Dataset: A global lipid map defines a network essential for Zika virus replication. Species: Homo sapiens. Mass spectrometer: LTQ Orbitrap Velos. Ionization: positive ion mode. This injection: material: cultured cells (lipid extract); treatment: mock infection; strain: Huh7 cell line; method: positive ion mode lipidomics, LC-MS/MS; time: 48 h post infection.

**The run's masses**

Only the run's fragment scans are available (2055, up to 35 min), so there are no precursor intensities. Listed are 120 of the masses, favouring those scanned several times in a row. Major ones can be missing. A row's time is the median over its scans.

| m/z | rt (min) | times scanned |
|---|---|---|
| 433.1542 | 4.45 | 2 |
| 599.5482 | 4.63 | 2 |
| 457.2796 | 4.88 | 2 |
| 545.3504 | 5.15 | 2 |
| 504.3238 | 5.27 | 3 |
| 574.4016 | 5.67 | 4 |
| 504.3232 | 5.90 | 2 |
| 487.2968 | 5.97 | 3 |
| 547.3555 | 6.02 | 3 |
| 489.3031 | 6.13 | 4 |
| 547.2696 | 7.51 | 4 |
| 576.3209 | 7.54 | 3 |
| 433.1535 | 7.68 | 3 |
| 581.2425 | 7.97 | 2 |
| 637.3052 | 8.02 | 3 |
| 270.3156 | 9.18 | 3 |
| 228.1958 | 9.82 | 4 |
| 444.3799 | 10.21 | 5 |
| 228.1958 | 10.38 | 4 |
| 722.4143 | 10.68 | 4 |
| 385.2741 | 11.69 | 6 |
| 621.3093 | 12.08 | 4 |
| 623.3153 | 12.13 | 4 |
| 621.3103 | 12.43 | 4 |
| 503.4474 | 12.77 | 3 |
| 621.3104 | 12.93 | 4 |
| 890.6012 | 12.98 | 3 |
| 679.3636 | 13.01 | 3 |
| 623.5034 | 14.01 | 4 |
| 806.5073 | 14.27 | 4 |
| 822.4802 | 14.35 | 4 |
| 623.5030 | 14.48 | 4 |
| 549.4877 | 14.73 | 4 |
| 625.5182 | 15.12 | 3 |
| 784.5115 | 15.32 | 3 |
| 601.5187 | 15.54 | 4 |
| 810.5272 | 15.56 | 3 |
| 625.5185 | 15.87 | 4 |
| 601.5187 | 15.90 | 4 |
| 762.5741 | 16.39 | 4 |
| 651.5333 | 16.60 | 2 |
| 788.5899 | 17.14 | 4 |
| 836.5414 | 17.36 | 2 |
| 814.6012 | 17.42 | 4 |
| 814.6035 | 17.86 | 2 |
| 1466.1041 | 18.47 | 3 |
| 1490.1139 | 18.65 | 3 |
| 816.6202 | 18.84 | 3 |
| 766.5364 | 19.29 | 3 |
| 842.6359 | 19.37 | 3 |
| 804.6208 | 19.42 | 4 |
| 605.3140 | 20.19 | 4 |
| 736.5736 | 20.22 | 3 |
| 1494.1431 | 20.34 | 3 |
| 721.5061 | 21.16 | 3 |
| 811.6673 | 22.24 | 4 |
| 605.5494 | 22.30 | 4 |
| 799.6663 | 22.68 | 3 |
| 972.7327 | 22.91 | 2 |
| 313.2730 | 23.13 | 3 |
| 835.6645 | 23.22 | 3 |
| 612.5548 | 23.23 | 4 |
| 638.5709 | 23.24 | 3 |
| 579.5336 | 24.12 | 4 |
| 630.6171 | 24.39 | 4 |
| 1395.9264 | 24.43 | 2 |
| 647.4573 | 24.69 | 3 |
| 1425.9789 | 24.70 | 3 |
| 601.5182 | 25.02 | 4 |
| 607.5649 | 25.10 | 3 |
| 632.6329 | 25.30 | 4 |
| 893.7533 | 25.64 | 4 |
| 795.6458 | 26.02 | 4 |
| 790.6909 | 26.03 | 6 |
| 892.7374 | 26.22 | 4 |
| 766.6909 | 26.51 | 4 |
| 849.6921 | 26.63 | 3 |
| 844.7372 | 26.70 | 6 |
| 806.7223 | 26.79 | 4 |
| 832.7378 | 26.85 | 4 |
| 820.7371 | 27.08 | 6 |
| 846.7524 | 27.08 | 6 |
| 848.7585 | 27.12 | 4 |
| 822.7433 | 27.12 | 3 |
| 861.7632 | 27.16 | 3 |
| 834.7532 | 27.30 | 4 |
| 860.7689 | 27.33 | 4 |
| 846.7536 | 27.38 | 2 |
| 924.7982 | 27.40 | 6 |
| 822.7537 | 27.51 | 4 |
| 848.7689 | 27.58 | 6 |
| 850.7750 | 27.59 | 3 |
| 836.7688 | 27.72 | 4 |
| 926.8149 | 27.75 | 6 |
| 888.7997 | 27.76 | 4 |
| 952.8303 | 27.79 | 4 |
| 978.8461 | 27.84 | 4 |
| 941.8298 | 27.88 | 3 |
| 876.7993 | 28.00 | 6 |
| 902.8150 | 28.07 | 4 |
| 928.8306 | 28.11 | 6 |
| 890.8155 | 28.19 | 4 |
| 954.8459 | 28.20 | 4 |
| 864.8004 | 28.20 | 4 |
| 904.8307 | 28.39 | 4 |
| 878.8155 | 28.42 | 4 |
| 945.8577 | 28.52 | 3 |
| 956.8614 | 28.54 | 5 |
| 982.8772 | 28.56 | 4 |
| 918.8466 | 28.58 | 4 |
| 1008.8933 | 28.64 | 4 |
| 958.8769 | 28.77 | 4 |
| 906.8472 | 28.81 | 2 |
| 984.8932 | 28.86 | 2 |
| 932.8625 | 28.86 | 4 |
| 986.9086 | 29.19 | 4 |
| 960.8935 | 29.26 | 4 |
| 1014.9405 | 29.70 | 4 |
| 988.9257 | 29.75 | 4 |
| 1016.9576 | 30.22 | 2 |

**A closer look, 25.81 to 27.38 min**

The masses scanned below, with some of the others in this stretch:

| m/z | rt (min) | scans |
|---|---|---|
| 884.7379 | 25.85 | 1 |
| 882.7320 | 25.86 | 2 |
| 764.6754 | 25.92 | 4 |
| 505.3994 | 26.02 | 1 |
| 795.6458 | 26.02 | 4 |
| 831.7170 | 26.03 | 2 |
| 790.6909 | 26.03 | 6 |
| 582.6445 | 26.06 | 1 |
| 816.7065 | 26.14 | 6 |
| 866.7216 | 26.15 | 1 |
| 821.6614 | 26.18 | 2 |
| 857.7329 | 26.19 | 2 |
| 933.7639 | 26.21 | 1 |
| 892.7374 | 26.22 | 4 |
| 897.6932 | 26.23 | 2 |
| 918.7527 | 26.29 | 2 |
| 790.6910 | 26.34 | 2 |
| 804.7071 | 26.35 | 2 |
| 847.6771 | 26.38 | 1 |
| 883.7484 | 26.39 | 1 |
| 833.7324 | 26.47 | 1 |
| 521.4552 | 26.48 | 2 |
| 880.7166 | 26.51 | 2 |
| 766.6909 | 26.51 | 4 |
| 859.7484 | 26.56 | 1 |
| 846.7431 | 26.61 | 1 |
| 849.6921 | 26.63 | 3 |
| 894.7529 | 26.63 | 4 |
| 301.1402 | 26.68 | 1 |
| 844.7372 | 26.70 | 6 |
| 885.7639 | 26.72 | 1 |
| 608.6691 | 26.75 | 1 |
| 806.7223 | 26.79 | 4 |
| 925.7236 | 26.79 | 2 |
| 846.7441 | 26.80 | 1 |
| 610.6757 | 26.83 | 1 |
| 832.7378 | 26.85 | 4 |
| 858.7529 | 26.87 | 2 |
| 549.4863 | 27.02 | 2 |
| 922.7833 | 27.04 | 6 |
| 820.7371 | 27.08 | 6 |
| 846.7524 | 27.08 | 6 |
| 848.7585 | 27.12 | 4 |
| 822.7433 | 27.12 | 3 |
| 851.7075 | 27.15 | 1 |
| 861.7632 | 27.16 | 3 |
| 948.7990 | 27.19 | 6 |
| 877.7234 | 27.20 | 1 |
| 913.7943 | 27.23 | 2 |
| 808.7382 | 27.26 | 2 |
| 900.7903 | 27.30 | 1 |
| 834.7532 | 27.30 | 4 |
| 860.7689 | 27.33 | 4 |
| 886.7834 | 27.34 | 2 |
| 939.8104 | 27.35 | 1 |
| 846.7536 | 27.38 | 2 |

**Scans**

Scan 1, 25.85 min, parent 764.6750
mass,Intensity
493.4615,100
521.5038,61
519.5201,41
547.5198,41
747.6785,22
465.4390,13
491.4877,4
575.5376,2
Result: Ion formula C47H90NO6+; adduct and structure open. A better scan would help confirm this.

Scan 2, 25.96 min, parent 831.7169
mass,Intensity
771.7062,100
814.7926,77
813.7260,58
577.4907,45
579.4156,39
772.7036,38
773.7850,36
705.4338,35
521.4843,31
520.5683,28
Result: Ion formula probably C51H95N2O6+. Another ion of the same compound would help confirm this.

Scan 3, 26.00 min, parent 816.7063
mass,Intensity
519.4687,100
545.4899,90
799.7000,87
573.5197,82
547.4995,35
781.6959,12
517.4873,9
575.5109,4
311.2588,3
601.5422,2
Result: Ion formula probably C51H94NO6+.

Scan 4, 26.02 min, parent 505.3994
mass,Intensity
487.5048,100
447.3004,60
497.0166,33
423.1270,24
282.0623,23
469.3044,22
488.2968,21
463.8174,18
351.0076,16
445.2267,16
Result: Ion formula probably C30H53N2O4+. A better scan would help confirm this.

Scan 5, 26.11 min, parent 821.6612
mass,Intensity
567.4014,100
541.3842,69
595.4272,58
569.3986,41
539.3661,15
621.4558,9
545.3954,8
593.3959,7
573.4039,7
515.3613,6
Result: Ion formula probably C51H90NaO6+.
Annotated peaks: 541.3842 = C32H54NaO5+ | 567.4014 = C34H56NaO5+

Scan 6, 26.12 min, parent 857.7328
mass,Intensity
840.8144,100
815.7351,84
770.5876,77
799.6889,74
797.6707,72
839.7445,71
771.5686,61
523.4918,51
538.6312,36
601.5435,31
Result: Ion formula probably C53H97N2O6+. Another ion of the same compound would help confirm this.

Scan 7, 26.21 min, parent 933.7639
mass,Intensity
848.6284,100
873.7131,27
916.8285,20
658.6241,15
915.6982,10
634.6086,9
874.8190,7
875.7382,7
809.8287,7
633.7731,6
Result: Ion formula probably C59H101N2O6+. Another ion of the same compound would help confirm this.

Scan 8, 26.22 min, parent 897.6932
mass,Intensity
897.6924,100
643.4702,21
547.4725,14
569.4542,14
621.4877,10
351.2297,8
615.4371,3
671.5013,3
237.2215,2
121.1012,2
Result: Ion C57H94NaO6+, likely [M+Na]+ of C57H94O6; structure open. Confidence 0.94. Class: Glycerolipids.
Annotated peaks: 121.1012 = C9H13+ | 237.2215 = C16H29O+ | 351.2297 = C22H32NaO2+ | 547.4725 = C35H63O4+ | 615.4371 = C39H60NaO4+ | 897.6924 = C57H94NaO6+ (precursor)

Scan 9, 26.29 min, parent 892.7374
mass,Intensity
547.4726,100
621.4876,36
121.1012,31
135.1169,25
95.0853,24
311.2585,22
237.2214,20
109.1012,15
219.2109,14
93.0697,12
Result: Comes out with scan 8, and the two masses fit one molecule, C57H94O6, as [M+Na]+ there and [M+NH4]+ here. triacylglycerol; TG 54:8; C57H94O6; [M+NH4]+.
Annotated peaks: 93.0697 = C7H9+ | 95.0853 = C7H11+ | 109.1012 = C8H13+ | 121.1012 = C9H13+ | 135.1169 = C10H15+ | 219.2109 = C16H27+ | 237.2214 = C16H29O+ | 311.2585 = C19H35O3+ | 547.4726 = C35H63O4+ | 621.4876 = C41H65O4+

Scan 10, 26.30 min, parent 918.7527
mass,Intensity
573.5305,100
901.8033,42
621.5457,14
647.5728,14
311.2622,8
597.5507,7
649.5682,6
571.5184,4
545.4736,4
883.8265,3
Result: Ion formula probably C59H100NO6+. Confidence 0.76.
Annotated peaks: 621.5457 = C39H73O5+

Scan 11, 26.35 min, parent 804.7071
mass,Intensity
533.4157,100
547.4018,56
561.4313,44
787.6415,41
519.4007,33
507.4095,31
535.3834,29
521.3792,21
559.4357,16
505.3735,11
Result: Ion formula C50H94NO6+; adduct and structure open. A better scan would help confirm this. Much of the strong signal is not assigned to this ion.

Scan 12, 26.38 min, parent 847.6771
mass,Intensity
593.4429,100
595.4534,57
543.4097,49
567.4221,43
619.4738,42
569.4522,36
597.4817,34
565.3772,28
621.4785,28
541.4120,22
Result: Ion formula C53H92NaO6+; adduct and structure open. Another ion of the same compound would help confirm this.

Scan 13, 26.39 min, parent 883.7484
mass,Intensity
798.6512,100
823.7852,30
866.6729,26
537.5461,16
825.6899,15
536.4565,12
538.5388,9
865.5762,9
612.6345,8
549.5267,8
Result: Ion formula probably C55H99N2O6+. Another ion of the same compound would help confirm this. Confidence 0.53.
Annotated peaks: 798.6512 = C49H86N2O6+•

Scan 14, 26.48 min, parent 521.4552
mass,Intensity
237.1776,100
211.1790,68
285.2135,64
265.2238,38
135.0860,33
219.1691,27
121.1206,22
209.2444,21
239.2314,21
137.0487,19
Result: Ion formula C33H61O4+; adduct and structure open. A better scan would help confirm this. Much of the strong signal is not assigned to this ion.

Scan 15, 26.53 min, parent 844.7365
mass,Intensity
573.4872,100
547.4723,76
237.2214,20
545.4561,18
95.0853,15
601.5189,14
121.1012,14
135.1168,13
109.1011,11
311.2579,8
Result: Lipid: TG 50:4 (C53H94O6, [M+NH4]+).
Annotated peaks: 95.0853 = C7H11+ | 109.1011 = C8H13+ | 121.1012 = C9H13+ | 135.1168 = C10H15+ | 237.2214 = C16H29O+ | 311.2579 = C19H35O3+ | 545.4561 = C35H61O4+ | 547.4723 = C35H63O4+ | 573.4872 = C37H65O4+ | 601.5189 = C39H69O4+

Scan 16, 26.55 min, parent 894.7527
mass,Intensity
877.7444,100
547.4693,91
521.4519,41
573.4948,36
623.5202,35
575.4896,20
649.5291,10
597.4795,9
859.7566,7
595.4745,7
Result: Ion formula probably C57H100NO6+.

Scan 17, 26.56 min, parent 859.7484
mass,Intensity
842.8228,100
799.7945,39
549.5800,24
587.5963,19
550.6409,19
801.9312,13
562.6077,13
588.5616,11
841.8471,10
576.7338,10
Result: Ion formula probably C53H99N2O6+. Another ion of the same compound would help confirm this.

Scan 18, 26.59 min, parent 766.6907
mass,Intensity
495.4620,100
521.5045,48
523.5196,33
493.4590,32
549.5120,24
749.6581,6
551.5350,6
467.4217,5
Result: Ion formula probably C47H92NO6+. A better scan would help confirm this.

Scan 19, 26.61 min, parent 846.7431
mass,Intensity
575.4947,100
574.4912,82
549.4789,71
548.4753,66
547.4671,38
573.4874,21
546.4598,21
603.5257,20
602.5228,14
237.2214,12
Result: No formula scored well. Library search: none.

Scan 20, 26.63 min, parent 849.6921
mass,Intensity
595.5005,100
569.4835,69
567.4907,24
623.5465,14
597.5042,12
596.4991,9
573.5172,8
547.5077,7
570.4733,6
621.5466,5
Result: Appears at about the same time as scan 15, and together they fit one molecule, C53H94O6, as [M+NH4]+ there and [M+Na]+ here. That would make the ion C53H94NaO6+.

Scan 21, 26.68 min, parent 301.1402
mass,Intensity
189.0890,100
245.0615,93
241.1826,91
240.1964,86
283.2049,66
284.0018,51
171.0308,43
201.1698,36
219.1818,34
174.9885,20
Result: Ion formula probably C16H22NaO4+. A better scan would help confirm this.

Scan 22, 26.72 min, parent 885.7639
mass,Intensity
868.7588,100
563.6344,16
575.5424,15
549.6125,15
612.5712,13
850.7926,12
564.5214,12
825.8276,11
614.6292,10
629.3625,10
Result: Ion formula probably C55H101N2O6+. Another ion of the same compound would help confirm this. Confidence 0.83.
Annotated peaks: 575.5424 = C41H69N+• | 612.5712 = C41H74NO2+ | 868.7588 = C55H100N2O5+•

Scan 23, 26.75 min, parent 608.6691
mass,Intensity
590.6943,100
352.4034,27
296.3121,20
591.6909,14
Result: Ion formula probably C41H86NO+.

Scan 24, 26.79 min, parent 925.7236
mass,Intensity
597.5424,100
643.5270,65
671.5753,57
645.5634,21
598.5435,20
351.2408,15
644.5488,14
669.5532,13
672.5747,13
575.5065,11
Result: Ion formula probably C59H98NaO6+. A better scan would help confirm this.

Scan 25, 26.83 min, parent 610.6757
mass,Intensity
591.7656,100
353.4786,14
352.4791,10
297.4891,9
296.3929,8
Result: Ion formula probably C41H86NO+. What was isolated is the M+2 isotope of that ion.

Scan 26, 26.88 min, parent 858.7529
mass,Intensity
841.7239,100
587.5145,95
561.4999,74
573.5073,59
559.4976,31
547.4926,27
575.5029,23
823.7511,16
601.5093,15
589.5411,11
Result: Ion formula probably C54H100NO6+. A better scan would help confirm this. Confidence 0.76.
Annotated peaks: 547.4926 = C32H67O6+ | 559.4976 = C36H65NO3+• | 573.5073 = C34H69O6+ | 575.5029 = C37H67O4+ | 589.5411 = C35H73O6+

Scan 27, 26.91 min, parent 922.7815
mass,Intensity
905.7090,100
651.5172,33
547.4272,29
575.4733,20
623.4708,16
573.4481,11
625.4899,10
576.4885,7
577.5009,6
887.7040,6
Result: Ion formula probably C59H104NO6+.

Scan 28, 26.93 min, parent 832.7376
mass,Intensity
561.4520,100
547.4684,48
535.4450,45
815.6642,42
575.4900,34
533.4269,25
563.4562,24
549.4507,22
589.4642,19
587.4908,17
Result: Ion formula C52H98NO6+; adduct and structure open.

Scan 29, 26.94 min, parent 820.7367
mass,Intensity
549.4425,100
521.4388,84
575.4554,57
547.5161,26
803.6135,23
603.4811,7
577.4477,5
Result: Ion formula probably C51H98NO6+. A better scan would help confirm this.

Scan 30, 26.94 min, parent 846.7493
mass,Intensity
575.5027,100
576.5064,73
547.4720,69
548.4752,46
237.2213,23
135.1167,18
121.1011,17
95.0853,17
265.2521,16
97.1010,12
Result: [M+NH4]+ of TG 50:3, C53H96O6 (rule-based lipid annotation).
Annotated peaks: 95.0853 = C7H11+ | 97.1010 = C7H13+ | 121.1011 = C9H13+ | 135.1167 = C10H15+ | 237.2213 = C16H29O+ | 265.2521 = C18H33O+ | 547.4720 = C35H63O4+ | 575.5027 = C37H67O4+

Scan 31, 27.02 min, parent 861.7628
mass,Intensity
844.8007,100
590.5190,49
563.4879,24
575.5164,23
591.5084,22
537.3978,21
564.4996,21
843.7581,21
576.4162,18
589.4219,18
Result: Ion formula probably C53H101N2O6+. Another ion of the same compound would help confirm this.

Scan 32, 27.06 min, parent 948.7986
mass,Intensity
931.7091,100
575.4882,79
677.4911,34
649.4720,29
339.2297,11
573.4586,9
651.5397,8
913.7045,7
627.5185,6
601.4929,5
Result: Ion formula probably C61H106NO6+. Much of the strong signal is not assigned to this ion.

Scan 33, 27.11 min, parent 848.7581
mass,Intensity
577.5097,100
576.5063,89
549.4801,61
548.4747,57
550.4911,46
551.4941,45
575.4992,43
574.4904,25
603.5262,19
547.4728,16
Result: Ion formula probably C53H100NO6+. What was isolated is the M+2 isotope of that ion.

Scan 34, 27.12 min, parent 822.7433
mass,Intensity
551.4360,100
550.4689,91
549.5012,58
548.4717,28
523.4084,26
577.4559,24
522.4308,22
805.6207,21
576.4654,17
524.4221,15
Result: Ion formula probably C51H98NO6+. What was isolated is the M+2 isotope of that ion.

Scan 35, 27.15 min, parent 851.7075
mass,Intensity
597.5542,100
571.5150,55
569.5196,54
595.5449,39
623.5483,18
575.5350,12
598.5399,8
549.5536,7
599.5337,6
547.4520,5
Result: This mass peaks at the same time as that of scan 30, and the two masses fit one molecule, C53H96O6, as [M+NH4]+ there and [M+Na]+ here. The ion is then C53H96NaO6+.

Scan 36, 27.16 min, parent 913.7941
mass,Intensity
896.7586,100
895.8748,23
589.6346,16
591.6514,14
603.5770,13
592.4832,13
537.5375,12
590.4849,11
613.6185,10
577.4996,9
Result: Ion formula probably C57H105N2O6+. Another ion of the same compound would help confirm this.

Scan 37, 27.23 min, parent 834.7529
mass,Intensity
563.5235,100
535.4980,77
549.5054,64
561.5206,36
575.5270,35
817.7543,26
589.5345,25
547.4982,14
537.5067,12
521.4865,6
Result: Ion formula C52H100NO6+; adduct and structure open. A better scan would help confirm this.

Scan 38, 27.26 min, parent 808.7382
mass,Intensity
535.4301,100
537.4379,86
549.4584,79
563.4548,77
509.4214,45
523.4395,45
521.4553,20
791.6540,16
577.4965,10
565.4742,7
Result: Ion formula C50H98NO6+; adduct and structure open. A better scan would help confirm this. Much of the strong signal is not assigned to this ion.

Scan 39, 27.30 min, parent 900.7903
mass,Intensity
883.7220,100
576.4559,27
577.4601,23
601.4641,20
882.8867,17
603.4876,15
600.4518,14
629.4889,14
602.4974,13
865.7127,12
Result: Ion formula probably C57H104NO6+. What was isolated is the M+2 isotope of that ion.

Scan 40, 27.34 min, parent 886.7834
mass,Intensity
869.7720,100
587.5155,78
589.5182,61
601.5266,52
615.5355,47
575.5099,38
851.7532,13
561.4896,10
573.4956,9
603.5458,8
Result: Ion formula C56H104NO6+; adduct and structure open. Confidence 0.99. Class: Glycerolipids.
Annotated peaks: 561.4896 = C36H65O4+ | 589.5182 = C38H69O4+ | 615.5355 = C40H71O4+

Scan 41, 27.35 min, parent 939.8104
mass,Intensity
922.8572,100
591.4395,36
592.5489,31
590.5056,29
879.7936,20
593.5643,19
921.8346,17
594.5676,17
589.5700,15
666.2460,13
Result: Ion formula probably C59H107N2O6+. Another ion of the same compound would help confirm this.

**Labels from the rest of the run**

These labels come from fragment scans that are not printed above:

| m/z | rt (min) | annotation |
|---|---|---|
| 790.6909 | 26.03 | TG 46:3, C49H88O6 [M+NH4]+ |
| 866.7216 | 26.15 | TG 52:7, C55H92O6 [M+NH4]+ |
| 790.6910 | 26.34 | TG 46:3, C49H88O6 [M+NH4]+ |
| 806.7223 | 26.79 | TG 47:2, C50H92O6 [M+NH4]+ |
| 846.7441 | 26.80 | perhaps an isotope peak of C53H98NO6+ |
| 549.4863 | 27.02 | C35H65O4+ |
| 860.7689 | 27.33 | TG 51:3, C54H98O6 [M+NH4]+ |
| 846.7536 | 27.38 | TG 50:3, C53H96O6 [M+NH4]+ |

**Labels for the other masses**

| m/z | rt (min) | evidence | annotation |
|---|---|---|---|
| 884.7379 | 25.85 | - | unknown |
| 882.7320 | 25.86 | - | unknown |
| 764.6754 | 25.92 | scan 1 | probably C47H90NO6+ |
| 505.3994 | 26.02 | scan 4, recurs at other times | tentatively C30H53N2O4+ (perhaps background, or a peak's tail) |
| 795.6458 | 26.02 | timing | probably [M+Na]+ of the molecule that gives 790.6909 (TG 46:3) |
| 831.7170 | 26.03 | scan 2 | tentatively C51H95N2O6+ |
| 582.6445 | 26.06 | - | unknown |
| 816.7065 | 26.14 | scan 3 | tentatively C51H94NO6+ |
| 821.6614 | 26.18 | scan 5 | tentatively C51H90NaO6+ |
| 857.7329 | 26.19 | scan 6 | tentatively C53H97N2O6+ |
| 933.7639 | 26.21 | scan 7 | tentatively C59H101N2O6+ |
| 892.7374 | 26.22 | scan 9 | TG 54:8, C57H94O6 [M+NH4]+ |
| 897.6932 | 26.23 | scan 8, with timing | probably [M+Na]+ of the molecule that gives 892.7374 (TG 54:8) |
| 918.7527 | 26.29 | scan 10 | tentatively C59H100NO6+ |
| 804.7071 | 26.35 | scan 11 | probably C50H94NO6+ (the spectrum may be mixed) |
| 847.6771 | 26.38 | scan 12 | probably C53H92NaO6+ |
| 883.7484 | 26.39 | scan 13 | tentatively C55H99N2O6+ |
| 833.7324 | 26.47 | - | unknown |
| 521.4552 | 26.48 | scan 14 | probably C33H61O4+ (the spectrum may be mixed) |
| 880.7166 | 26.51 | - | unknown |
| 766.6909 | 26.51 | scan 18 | tentatively C47H92NO6+ |
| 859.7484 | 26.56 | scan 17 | tentatively C53H99N2O6+ |
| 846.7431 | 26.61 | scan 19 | unknown |
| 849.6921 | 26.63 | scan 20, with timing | probably [M+Na]+ of the molecule that gives 844.7372 (TG 50:4) |
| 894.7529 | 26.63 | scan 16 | tentatively C57H100NO6+ |
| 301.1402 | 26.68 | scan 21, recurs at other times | tentatively C16H22NaO4+ (perhaps background, or a peak's tail) |
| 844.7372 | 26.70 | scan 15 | TG 50:4, C53H94O6 [M+NH4]+ |
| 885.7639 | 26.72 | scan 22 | tentatively C55H101N2O6+ |
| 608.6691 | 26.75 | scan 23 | tentatively C41H86NO+ |
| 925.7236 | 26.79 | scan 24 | tentatively C59H98NaO6+ |
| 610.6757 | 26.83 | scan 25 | perhaps an isotope peak of C41H86NO+ |
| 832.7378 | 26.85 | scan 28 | probably C52H98NO6+ |
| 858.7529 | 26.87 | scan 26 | tentatively C54H100NO6+ |
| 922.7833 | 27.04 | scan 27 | tentatively C59H104NO6+ |
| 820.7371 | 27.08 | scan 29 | tentatively C51H98NO6+ |
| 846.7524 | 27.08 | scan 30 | TG 50:3, C53H96O6 [M+NH4]+ |
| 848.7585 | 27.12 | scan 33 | perhaps an isotope peak of C53H100NO6+ |
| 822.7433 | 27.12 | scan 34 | perhaps an isotope peak of C51H98NO6+ |
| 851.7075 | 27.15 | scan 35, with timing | probably [M+Na]+ of the molecule that gives 846.7524 (TG 50:3) |
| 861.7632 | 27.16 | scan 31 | tentatively C53H101N2O6+ |
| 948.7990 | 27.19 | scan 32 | tentatively C61H106NO6+ (the spectrum may be mixed) |
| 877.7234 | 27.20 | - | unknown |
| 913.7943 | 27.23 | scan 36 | tentatively C57H105N2O6+ |
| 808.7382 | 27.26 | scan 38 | probably C50H98NO6+ (the spectrum may be mixed) |
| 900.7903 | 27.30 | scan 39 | perhaps an isotope peak of C57H104NO6+ |
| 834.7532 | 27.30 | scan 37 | probably C52H100NO6+ |
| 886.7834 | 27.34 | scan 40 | C56H104NO6+ |
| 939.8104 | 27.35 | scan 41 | tentatively C59H107N2O6+ |

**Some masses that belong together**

- At 26.03 min, 2 masses probably come from one molecule, TG 46:3 (C49H88O6): 790.6909 [M+NH4]+ and 795.6458 [M+Na]+.
- At 26.22 min, 2 masses probably come from one molecule, TG 54:8 (C57H94O6): 892.7374 [M+NH4]+ and 897.6932 [M+Na]+.
- At 26.70 min, 2 masses probably come from one molecule, TG 50:4 (C53H94O6): 844.7372 [M+NH4]+ and 849.6921 [M+Na]+.
- At 27.08 min, 2 masses probably come from one molecule, TG 50:3 (C53H96O6): 846.7524 [M+NH4]+ and 851.7075 [M+Na]+.